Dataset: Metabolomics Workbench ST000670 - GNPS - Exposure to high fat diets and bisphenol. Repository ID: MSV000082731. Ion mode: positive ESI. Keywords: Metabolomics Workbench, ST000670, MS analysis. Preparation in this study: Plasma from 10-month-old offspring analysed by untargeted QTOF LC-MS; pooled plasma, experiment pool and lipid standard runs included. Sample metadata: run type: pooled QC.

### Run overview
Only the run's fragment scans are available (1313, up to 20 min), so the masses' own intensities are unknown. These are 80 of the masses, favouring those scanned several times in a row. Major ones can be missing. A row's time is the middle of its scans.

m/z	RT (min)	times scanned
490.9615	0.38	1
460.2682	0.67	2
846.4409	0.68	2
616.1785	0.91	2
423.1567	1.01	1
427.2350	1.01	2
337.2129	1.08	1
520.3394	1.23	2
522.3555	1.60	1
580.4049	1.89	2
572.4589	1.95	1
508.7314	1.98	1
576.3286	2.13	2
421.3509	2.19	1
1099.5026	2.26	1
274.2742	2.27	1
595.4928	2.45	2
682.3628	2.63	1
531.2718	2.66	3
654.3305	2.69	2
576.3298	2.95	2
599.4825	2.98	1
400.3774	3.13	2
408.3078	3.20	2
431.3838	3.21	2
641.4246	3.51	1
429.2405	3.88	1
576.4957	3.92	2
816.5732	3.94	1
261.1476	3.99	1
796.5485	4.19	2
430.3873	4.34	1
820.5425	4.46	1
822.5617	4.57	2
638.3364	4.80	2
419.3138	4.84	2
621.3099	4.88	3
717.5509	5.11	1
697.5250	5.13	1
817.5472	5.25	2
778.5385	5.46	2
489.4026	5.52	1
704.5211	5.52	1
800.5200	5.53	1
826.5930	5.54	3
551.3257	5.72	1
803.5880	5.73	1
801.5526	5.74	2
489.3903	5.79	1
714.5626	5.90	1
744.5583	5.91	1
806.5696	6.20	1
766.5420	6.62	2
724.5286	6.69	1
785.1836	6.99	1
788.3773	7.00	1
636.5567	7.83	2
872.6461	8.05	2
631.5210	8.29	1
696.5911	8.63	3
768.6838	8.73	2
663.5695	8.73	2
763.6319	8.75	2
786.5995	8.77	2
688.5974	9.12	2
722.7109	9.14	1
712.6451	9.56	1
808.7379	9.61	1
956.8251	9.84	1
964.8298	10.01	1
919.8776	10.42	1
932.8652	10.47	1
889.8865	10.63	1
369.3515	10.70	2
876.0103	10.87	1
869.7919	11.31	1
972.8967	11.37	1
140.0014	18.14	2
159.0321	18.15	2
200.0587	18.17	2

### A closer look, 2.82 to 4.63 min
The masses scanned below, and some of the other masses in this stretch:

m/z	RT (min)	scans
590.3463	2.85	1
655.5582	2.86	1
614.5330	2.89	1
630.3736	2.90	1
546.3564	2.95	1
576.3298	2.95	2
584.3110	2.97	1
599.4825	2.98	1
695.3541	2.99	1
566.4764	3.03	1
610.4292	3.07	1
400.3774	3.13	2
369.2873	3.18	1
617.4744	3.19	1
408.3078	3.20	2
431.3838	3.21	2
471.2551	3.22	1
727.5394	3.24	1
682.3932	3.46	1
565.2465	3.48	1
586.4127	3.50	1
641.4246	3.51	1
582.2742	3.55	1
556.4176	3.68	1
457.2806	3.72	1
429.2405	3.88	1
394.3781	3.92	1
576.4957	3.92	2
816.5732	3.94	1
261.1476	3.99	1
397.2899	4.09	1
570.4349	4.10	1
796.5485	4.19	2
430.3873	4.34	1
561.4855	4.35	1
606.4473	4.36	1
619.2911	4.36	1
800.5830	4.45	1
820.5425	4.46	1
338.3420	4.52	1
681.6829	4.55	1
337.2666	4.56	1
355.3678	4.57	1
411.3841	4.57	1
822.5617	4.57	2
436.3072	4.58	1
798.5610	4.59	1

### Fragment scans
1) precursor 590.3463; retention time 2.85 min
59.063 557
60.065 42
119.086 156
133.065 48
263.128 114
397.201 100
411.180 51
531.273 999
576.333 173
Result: Precursor loses C3H9N to 531.273. Small ions: 119.086 C9H11+. Formula: undetermined. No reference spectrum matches.

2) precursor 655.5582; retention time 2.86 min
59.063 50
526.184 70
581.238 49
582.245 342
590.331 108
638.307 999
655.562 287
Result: Best ion formula, uncertain: C38H75N2O6+. This ion alone may not settle the call. Some main peaks are unassigned, so the spectrum may be mixed.

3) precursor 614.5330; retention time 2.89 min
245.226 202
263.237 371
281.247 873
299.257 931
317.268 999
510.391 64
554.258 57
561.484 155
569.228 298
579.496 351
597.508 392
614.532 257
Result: The ion is C36H72NO6+.
Annotated peaks:
- m/z 245.226 C18H29+
- m/z 263.237 C18H31O+
- m/z 281.247 C18H33O2+
- m/z 299.257 C18H35O3+
- m/z 317.268 C18H37O4+
- m/z 579.496 C36H67O5+ loss of H2O + NH3
- m/z 597.508 C36H69O6+ loss of NH3
- m/z 614.532 C36H72NO6+ (precursor)

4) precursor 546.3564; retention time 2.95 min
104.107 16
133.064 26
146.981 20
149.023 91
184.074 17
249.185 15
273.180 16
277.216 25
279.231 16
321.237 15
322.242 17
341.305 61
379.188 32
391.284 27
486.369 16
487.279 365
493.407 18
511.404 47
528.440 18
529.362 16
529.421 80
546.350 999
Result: Formula: undetermined. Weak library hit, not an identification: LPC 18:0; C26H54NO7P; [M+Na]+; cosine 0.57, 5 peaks.

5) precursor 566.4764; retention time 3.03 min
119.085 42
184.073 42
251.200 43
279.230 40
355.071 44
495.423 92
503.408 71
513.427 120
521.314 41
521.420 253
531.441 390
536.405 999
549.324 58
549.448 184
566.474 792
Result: Best ion formula, uncertain: C34H64NO5+.

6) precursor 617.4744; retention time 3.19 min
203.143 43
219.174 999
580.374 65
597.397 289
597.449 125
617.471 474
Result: Tentative formulas, best first: C38H65O6+ 0.17. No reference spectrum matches.

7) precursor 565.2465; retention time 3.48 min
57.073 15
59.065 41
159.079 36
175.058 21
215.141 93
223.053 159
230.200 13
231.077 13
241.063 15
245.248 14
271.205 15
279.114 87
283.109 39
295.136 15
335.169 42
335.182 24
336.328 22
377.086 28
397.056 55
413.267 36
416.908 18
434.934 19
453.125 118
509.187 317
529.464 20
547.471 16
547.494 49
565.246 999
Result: Best ion formula, uncertain: C29H43O7P2+.
Annotated peaks:
- m/z 231.077 C10H16O4P+
- m/z 241.063 C11H14O4P+
- m/z 245.248 C15H33O2+
- m/z 271.205 C19H27O+
- m/z 279.114 C15H20O3P+
- m/z 283.109 C14H20O4P+
- m/z 335.182 C26H23+
- m/z 413.267 C26H37O4+
- m/z 453.125 C21H27O7P2+
- m/z 509.187 C25H35O7P2+ loss of C4H8
- m/z 565.246 C29H43O7P2+ (precursor)

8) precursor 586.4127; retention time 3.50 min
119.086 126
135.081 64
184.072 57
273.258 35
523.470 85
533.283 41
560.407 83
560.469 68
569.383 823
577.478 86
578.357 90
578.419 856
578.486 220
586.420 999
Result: Small ions: 135.081 C9H11O+, 119.086 C9H11+. Formula: undetermined. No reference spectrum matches.

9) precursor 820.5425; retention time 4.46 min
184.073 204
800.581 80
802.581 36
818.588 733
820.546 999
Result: Best ion formula, uncertain: C46H79NO9P+.

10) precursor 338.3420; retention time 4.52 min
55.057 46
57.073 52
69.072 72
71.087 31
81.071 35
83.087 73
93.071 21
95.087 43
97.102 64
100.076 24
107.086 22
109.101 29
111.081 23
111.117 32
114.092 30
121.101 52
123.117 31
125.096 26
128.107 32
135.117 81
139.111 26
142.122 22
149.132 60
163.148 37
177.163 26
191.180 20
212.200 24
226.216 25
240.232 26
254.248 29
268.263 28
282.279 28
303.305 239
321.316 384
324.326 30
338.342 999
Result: The ion is C22H44NO+.
Annotated peaks:
- m/z 81.071 C6H9+
- m/z 93.071 C7H9+
- m/z 95.087 C7H11+
- m/z 97.102 C7H13+
- m/z 100.076 C5H10NO+
- m/z 107.086 C8H11+
- m/z 109.101 C8H13+
- m/z 111.081 C7H11O+
- m/z 111.117 C8H15+
- m/z 114.092 C6H12NO+
- m/z 121.101 C9H13+
- m/z 123.117 C9H15+
- m/z 125.096 C8H13O+
- m/z 128.107 C7H14NO+
- m/z 135.117 C10H15+
- m/z 139.111 C9H15O+
- m/z 142.122 C8H16NO+
- m/z 149.132 C11H17+
- m/z 163.148 C12H19+
- m/z 177.163 C13H21+
- m/z 212.200 C13H26NO+
- m/z 226.216 C14H28NO+
- m/z 240.232 C15H30NO+ loss of C7H14
- m/z 254.248 C16H32NO+ loss of C6H12
- m/z 268.263 C17H34NO+ loss of C5H10
- m/z 282.279 C18H36NO+ loss of C4H8
- m/z 303.305 C22H39+ loss of H2O + NH3
- m/z 321.316 C22H41O+ loss of NH3
- m/z 324.326 C21H42NO+ loss of CH2
- m/z 338.342 C22H44NO+ (precursor)

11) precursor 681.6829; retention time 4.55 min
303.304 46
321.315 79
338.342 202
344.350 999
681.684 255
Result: Tentative formulas, best first: C43H89N2O3+ 0.54. Top candidate: [M+H]+ of C43H88N2O3. Assuming C43H89N2O3+: fragments: 344.350 C21H46NO2+, 338.342 C22H44NO+, 321.315 C22H41O+, 303.304 C22H39+. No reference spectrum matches.

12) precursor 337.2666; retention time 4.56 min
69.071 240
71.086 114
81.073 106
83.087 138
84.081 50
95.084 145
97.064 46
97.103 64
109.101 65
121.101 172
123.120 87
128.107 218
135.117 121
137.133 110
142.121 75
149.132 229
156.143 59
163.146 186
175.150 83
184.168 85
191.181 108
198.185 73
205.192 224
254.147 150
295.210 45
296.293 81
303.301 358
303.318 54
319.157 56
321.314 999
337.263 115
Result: Small ions: 149.132 C11H17+, 137.133 C10H17+, 135.117 C10H15+, 121.101 C9H13+, 109.101 C8H13+, 84.081 C5H10N+, 71.086 C5H11+, 69.071 C5H9+. Formula: undetermined. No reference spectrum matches.

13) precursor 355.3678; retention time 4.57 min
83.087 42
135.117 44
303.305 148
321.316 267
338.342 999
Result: Best ion formula, uncertain: C22H47N2O+.
Annotated peaks:
- m/z 135.117 C10H15+
- m/z 338.342 C22H44NO+ loss of NH3

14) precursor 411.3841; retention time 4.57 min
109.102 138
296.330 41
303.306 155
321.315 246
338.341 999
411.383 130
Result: Best ion formula, uncertain: C26H51O3+. This scan alone may not settle the call. Some main peaks are unassigned, so the spectrum may be mixed.

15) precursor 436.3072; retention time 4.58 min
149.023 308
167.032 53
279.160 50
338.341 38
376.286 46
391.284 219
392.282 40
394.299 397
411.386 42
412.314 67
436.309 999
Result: Precursor loses C2H2O to 394.299, C2H4O2 to 376.286. Formula: undetermined. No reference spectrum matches.

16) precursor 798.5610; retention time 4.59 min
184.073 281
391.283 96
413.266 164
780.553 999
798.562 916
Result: Ion C44H81NO9P+, likely [M+H]+ of C44H80NO9P; structure open.
Annotated peaks:
- m/z 184.073 C5H15NO4P+
- m/z 391.283 C24H39O4+
- m/z 780.553 C44H79NO8P+ loss of H2O
- m/z 798.562 C44H81NO9P+ (precursor)

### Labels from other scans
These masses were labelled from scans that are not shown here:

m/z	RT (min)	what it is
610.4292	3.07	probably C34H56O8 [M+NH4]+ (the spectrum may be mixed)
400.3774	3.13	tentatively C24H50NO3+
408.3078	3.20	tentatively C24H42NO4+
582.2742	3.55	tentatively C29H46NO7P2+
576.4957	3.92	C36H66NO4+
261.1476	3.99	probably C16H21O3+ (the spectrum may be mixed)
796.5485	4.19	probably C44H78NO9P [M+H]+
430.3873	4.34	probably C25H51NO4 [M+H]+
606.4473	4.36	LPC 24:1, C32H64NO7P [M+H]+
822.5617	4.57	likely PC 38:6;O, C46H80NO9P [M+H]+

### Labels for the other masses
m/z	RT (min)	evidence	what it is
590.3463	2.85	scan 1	no label
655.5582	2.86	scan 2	tentatively C38H75N2O6+ (the spectrum may be mixed)
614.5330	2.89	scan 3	C36H72NO6+
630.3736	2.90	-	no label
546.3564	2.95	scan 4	no label
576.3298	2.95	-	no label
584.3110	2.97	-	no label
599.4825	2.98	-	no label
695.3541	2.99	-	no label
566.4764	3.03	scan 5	tentatively C34H64NO5+
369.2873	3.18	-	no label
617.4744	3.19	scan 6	no label
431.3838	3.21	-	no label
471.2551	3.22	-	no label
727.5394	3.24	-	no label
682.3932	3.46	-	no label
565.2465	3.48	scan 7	tentatively C29H43O7P2+
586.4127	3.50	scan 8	no label
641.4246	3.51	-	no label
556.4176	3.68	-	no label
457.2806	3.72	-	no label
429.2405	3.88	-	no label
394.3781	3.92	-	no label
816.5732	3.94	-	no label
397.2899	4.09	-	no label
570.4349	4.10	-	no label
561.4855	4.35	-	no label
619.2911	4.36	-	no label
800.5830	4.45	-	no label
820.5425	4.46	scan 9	tentatively C46H79NO9P+
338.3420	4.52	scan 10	C22H44NO+
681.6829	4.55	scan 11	no label
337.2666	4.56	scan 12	no label
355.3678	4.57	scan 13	tentatively C22H47N2O+
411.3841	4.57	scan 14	tentatively C26H51O3+ (the spectrum may be mixed)
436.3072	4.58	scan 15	no label
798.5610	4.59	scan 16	probably C44H80NO9P [M+H]+